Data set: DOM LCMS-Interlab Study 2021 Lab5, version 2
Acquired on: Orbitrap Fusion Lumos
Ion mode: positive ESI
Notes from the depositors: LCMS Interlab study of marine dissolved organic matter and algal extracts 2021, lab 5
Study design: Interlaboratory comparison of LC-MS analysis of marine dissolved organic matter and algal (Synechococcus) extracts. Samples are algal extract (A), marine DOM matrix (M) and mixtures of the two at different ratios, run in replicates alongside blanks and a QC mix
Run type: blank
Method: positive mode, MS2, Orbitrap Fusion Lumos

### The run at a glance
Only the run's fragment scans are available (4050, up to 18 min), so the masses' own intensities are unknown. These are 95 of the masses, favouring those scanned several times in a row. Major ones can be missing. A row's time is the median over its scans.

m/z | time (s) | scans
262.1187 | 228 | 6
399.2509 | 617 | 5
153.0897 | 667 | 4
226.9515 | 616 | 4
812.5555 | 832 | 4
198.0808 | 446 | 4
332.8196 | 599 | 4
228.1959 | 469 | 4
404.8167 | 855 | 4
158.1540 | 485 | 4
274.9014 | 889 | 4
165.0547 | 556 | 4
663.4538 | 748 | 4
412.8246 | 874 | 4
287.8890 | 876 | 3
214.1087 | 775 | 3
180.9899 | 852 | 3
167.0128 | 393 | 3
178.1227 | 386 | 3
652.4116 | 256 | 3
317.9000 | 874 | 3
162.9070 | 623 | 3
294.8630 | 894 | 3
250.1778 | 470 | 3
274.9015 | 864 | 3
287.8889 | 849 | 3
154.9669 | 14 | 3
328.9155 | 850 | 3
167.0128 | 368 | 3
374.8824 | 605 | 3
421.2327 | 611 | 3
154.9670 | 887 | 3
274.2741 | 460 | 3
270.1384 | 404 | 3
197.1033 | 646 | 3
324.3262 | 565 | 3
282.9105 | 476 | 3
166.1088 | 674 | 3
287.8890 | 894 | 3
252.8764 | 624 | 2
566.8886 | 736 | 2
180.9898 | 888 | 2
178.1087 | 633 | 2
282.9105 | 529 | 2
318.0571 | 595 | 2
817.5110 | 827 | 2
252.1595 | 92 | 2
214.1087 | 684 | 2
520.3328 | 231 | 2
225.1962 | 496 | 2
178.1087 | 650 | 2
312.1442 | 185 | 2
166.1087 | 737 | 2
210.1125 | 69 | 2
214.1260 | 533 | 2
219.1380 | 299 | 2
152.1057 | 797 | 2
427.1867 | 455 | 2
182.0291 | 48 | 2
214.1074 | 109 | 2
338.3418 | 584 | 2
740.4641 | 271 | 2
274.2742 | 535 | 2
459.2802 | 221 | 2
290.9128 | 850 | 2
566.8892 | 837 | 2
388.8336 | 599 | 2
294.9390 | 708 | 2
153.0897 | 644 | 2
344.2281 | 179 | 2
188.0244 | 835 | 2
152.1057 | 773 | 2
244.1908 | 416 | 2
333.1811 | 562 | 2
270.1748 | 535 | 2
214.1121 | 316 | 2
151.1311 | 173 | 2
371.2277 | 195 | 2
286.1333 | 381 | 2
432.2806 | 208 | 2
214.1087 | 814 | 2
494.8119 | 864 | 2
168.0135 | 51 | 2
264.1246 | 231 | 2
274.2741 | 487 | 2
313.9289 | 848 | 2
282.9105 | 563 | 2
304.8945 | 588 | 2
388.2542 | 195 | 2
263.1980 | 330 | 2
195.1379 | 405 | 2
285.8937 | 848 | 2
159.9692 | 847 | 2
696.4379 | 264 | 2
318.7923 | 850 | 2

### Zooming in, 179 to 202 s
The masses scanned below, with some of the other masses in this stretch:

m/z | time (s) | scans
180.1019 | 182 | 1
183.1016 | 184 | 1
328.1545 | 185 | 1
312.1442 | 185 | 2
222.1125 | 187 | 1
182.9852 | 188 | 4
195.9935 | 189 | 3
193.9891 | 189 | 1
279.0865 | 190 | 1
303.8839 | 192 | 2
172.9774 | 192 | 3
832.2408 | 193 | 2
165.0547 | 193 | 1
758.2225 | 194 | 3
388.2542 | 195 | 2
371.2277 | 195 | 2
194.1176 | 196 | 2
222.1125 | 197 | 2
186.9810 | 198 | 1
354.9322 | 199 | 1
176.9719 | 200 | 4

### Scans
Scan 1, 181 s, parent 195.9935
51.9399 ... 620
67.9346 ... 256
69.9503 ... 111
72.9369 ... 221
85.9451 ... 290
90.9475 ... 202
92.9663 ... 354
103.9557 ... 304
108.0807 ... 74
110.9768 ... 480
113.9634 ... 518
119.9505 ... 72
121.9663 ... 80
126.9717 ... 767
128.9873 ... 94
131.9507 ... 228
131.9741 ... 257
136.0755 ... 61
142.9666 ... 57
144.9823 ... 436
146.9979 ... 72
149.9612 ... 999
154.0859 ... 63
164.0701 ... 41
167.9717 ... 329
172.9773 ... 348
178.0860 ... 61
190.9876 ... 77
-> Reads as inorganic or metal-containing ion. Confidence 0.80.

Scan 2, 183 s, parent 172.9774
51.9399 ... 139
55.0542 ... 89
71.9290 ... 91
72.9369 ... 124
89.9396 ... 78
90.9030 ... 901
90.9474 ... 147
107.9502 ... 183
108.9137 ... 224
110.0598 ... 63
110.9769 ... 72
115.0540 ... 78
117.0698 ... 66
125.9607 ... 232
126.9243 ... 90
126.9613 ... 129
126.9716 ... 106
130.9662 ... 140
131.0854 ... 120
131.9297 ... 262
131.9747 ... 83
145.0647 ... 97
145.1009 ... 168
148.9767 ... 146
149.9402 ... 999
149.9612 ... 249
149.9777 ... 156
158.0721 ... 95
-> Reads as inorganic or metal-containing ion. Confidence 0.80.

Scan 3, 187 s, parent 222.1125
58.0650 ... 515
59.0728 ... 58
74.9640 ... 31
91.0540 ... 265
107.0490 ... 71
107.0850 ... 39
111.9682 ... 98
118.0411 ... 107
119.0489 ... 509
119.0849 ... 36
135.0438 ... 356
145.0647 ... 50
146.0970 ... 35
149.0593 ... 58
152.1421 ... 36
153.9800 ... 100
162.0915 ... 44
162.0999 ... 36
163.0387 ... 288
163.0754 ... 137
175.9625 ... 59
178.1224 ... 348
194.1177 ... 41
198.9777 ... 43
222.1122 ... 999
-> Ion formula C12H16NO3+; adduct and structure open. Confidence 1.00.
Fragment ions: 58.0650 C3H8N+; 91.0540 C7H7+; 107.0490 C7H7O+; 107.0850 C8H11+; 118.0411 C8H6O+•; 119.0489 C8H7O+; 119.0849 C9H11+; 135.0438 C8H7O2+ (C4H9NO lost); 145.0647 C10H9O+ (C2H7NO2 lost); 146.0970 C10H12N+ (C2H4O3 lost); 149.0593 C9H9O2+ (C3H7NO lost); 162.0915 C10H12NO+ (C2H4O2 lost); 163.0387 C9H7O3+ (C3H9N lost); 163.0754 C10H11O2+ (C2H5NO lost); 178.1224 C11H16NO+ (CO2 lost); 194.1177 C11H16NO2+ (CO lost); 222.1122 C12H16NO3+ precursor

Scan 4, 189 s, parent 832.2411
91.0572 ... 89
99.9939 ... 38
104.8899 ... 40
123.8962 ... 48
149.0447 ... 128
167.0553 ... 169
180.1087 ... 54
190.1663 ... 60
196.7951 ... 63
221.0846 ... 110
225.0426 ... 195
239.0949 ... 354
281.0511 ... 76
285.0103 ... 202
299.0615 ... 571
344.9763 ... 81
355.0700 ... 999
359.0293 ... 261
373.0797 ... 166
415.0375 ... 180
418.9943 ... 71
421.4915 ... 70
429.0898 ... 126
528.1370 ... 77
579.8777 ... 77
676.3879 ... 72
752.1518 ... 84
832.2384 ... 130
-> Reads as siloxane background ion. Confidence 0.95.

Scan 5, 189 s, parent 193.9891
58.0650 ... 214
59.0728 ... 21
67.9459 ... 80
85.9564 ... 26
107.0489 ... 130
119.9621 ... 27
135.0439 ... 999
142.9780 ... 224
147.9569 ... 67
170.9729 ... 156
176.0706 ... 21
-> Likely calcium adduct ion: CaC4H9NO3Cl+. Confidence 0.58.

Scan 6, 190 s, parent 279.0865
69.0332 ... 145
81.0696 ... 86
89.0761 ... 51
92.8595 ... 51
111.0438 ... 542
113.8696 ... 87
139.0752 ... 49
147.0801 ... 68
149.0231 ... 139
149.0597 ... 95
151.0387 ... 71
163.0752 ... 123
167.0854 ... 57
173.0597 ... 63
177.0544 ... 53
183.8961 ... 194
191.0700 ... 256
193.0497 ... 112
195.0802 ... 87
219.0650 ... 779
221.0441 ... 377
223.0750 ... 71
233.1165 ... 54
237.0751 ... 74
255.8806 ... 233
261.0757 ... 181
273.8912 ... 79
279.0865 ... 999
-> Likely formula C14H14O6 ([M+H]+, ion C14H15O6+). Confidence 0.90.
Fragment ions: 69.0332 C4H5O+; 81.0696 C6H9+; 111.0438 C6H7O2+; 139.0752 C8H11O2+; 147.0801 C10H11O+; 149.0231 C8H5O3+; 149.0597 C9H9O2+; 151.0387 C8H7O3+; 163.0752 C10H11O2+; 167.0854 C13H11+; 173.0597 C11H9O2+; 177.0544 C10H9O3+; 191.0700 C11H11O3+ (C3H4O3 lost); 193.0497 C10H9O4+ (C4H6O2 lost); 219.0650 C12H11O4+ (C2H4O2 lost); 221.0441 C11H9O5+ (C3H6O lost); 237.0751 C12H13O5+ (C2H2O lost); 261.0757 C14H13O5+ (H2O lost); 279.0865 C14H15O6+ precursor

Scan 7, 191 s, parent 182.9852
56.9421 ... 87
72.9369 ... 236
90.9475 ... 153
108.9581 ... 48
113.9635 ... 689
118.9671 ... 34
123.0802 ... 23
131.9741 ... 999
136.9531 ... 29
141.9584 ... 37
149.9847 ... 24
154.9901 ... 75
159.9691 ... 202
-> Reads as inorganic or metal-containing ion. Confidence 0.80.

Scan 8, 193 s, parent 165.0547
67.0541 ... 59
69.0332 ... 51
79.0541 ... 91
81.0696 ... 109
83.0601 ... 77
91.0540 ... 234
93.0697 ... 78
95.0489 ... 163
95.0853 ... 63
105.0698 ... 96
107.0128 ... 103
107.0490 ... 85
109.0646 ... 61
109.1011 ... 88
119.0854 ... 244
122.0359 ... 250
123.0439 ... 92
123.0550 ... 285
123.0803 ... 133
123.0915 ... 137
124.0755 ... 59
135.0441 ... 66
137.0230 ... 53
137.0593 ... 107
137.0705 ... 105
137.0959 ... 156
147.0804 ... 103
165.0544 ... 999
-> Ion formula C9H9O3+; adduct and structure open. Confidence 0.92.
Fragment ions: 67.0541 C5H7+ (C4H2O3 lost); 69.0332 C4H5O+ (C5H4O2 lost); 79.0541 C6H7+ (C3H2O3 lost); 81.0696 C6H9+ (C3O3 lost); 91.0540 C7H7+ (C2H2O3 lost); 93.0697 C7H9+ (C2O3 lost); 95.0489 C6H7O+ (C3H2O2 lost); 107.0490 C7H7O+ (C2H2O2 lost); 109.0646 C7H9O+ (C2O2 lost); 122.0359 C7H6O2+•; 123.0439 C7H7O2+ (C2H2O lost); 135.0441 C8H7O2+ (CH2O lost); 137.0230 C7H5O3+ (C2H4 lost); 137.0593 C8H9O2+ (CO lost); 165.0544 C9H9O3+ precursor

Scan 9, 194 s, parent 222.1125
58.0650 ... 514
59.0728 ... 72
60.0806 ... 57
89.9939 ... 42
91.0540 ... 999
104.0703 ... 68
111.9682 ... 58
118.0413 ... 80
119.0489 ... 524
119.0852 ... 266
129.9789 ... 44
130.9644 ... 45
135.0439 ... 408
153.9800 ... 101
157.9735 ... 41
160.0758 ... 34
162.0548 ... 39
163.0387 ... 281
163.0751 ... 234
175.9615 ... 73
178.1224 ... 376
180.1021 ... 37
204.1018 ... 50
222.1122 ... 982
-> Ion formula C12H16NO3+; adduct and structure open. Confidence 0.99.
Fragment ions: 58.0650 C3H8N+; 60.0806 C3H10N+; 91.0540 C7H7+; 104.0703 C4H10NO2+; 119.0489 C8H7O+; 119.0852 C9H11+; 135.0439 C8H7O2+ (C4H9NO lost); 163.0387 C9H7O3+ (C3H9N lost); 163.0751 C10H11O2+ (C2H5NO lost); 178.1224 C11H16NO+ (CO2 lost); 204.1018 C12H14NO2+ (H2O lost); 222.1122 C12H16NO3+ precursor

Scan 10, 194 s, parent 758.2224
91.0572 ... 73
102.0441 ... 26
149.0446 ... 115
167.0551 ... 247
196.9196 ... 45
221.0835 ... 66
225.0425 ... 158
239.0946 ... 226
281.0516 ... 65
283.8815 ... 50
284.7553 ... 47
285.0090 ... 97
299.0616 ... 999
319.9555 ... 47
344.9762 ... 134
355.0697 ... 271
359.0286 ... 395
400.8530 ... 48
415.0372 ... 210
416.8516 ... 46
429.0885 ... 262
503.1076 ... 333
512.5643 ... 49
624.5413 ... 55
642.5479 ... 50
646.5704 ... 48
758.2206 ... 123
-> Reads as siloxane background ion. Confidence 0.95.

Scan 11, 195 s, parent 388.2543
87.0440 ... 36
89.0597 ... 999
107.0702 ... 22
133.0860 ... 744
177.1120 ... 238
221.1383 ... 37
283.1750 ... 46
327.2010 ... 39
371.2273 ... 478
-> Octaethylene glycol, OCCOCCOCCOCCOCCOCCOCCOCCO; C16H34O9, [M+NH4]+. No standard was run. Confidence 0.92. Likely class: Organooxygen compounds.
Possible structures for C16H34O9 [M+NH4]+ (probability): 92% Octaethylene glycol, OCCOCCOCCOCCOCCOCCOCCOCCO; 8% other
Fragment ions: 89.0597 C4H9O2+ from *CCOCCO; 133.0860 C6H13O3+ from *CCOCCOCCO; 177.1120 C8H17O4+ from *CCOCCOCCOCCO; 283.1750 C12H27O7+ from *OCCOCCOCCOCCOCCOCCO; 371.2273 C16H35O9+ (NH3 lost)

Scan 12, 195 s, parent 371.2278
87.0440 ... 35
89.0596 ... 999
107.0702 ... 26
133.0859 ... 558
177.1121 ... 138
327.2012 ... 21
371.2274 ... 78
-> Comes out with scan 11, and together they fit one molecule, C16H34O9, as [M+NH4]+ there and [M+H]+ here. So this ion is probably C16H35O9+.
Fragment ions: 89.0596 C4H9O2+; 133.0859 C6H13O3+; 177.1121 C8H17O4+; 371.2274 C16H35O9+ precursor

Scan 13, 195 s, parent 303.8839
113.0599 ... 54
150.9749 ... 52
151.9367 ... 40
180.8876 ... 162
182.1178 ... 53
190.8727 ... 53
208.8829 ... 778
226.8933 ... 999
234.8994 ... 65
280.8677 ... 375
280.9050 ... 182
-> Reads as inorganic or metal-containing ion. Confidence 0.80.

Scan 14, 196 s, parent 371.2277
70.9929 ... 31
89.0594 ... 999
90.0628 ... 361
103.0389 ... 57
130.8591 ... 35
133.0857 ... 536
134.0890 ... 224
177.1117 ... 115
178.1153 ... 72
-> Comes out with scan 11, and together they fit one molecule, C16H34O9, as [M+NH4]+ there and [M+H]+ here. Octaethylene glycol, OCCOCCOCCOCCOCCOCCOCCOCCO; C16H34O9, [M+H]+. No standard was run. Confidence 0.90. Likely class: Organooxygen compounds.
Possible structures for C16H34O9 [M+H]+ (probability): 90% Octaethylene glycol, OCCOCCOCCOCCOCCOCCOCCOCCO; 10% other
Fragment ions: 89.0594 C4H9O2+ from *CCOCCO; 103.0389 C4H7O3+; 133.0857 C6H13O3+ from *CCOCCOCCO; 177.1117 C8H17O4+ from *CCOCCOCCOCCO

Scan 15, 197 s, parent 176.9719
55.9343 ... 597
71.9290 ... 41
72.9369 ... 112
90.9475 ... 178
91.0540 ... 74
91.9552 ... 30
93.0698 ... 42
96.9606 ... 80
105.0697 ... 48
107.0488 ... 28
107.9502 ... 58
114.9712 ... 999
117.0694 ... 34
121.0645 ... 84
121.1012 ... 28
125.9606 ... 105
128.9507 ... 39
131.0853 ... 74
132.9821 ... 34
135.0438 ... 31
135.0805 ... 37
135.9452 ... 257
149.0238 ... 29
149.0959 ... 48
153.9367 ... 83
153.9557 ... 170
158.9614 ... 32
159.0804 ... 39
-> Reads as inorganic or metal-containing ion. Confidence 0.80.

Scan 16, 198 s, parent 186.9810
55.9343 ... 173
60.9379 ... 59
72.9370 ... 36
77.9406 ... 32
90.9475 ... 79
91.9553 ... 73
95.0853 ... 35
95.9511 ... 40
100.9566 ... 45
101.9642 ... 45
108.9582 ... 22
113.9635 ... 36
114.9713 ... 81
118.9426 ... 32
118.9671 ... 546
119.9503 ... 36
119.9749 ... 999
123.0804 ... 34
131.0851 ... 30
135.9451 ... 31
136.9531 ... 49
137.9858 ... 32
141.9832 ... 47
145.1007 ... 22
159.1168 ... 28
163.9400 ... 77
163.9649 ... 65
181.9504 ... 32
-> Reads as inorganic or metal-containing ion. Confidence 0.80.

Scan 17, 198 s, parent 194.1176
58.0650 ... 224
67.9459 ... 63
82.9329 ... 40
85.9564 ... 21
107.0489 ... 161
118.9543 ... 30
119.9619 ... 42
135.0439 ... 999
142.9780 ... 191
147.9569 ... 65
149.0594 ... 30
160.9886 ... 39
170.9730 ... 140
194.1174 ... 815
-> Likely formula C11H16NO2 ([M]+, ion C11H16NO2+). Confidence 0.84.
Possible structures for C11H16NO2 [M]+ (probability): 55% (4-carboxyphenyl)methyl-trimethylazanium, C[N+](C)(C)Cc1ccc(C(=O)O)cc1; 6% (3-carboxyphenyl)methyl-trimethylazanium, C[N+](C)(C)Cc1cccc(C(=O)O)c1; 39% other
Fragment ions: 58.0650 C3H8N+; 107.0489 C7H7O+ (C4H9NO lost); 135.0439 C8H7O2+ (C3H9N lost); 194.1174 C11H16NO2+ precursor

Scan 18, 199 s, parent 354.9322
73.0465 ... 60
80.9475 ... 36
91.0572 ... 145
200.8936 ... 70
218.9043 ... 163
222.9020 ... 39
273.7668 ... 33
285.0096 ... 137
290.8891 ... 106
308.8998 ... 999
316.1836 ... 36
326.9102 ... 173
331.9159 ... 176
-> Reads as inorganic or metal-containing ion. Confidence 0.80.

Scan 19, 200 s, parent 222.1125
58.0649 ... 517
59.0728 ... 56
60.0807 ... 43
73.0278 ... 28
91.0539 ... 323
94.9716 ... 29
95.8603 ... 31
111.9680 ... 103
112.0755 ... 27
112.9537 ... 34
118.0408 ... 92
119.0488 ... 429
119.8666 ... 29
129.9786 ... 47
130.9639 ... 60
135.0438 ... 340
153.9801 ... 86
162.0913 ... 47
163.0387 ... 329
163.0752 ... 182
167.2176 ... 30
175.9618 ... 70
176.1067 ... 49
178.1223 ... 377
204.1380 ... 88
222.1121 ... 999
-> Ion formula C12H16NO3+; adduct and structure open. Confidence 1.00.
Fragment ions: 58.0649 C3H8N+; 60.0807 C3H10N+; 73.0278 C3H5O2+; 91.0539 C7H7+; 112.0755 C6H10NO+; 118.0408 C8H6O+•; 119.0488 C8H7O+; 135.0438 C8H7O2+ (C4H9NO lost); 162.0913 C10H12NO+ (C2H4O2 lost); 163.0387 C9H7O3+ (C3H9N lost); 163.0752 C10H11O2+ (C2H5NO lost); 176.1067 C11H14NO+ (CH2O2 lost); 178.1223 C11H16NO+ (CO2 lost); 222.1121 C12H16NO3+ precursor

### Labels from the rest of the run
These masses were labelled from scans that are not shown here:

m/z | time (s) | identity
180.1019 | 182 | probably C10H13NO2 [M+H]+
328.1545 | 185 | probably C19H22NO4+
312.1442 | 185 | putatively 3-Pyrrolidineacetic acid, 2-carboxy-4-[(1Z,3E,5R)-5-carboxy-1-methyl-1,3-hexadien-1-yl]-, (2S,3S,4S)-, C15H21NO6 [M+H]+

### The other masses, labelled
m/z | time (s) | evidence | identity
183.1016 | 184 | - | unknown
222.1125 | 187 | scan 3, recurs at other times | C12H16NO3+ (perhaps background, or a peak's tail)
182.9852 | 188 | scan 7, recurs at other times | probably an inorganic or metal-containing ion (perhaps background, or a peak's tail)
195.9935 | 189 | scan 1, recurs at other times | probably an inorganic or metal-containing ion (perhaps background, or a peak's tail)
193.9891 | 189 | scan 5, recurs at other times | probably a calcium adduct ion (perhaps background, or a peak's tail)
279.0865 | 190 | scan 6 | probably C14H14O6 [M+H]+
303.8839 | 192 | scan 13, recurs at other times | probably an inorganic or metal-containing ion (perhaps background, or a peak's tail)
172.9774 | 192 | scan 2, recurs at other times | probably an inorganic or metal-containing ion (perhaps background, or a peak's tail)
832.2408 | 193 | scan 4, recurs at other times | probably a siloxane background ion (perhaps background, or a peak's tail)
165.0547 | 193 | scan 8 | C9H9O3+
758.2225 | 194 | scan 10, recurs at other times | probably a siloxane background ion (perhaps background, or a peak's tail)
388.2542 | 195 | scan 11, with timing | probably [M+NH4]+ of the molecule that gives 371.2277 (Octaethylene glycol), usually a lab contaminant
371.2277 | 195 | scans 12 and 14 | Octaethylene glycol, C16H34O9 [M+H]+, usually a lab contaminant
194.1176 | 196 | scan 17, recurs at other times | probably C11H16NO2 [M]+ (perhaps background, or a peak's tail)
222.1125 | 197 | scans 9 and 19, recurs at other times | C12H16NO3+ (perhaps background, or a peak's tail)
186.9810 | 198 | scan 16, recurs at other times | probably an inorganic or metal-containing ion (perhaps background, or a peak's tail)
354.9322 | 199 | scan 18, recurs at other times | probably an inorganic or metal-containing ion (perhaps background, or a peak's tail)
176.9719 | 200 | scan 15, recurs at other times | probably an inorganic or metal-containing ion (perhaps background, or a peak's tail)

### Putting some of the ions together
- At 195 s, 2 masses probably come from one molecule, Octaethylene glycol (C16H34O9), usually a lab contaminant: 371.2277 [M+H]+ and 388.2542 [M+NH4]+.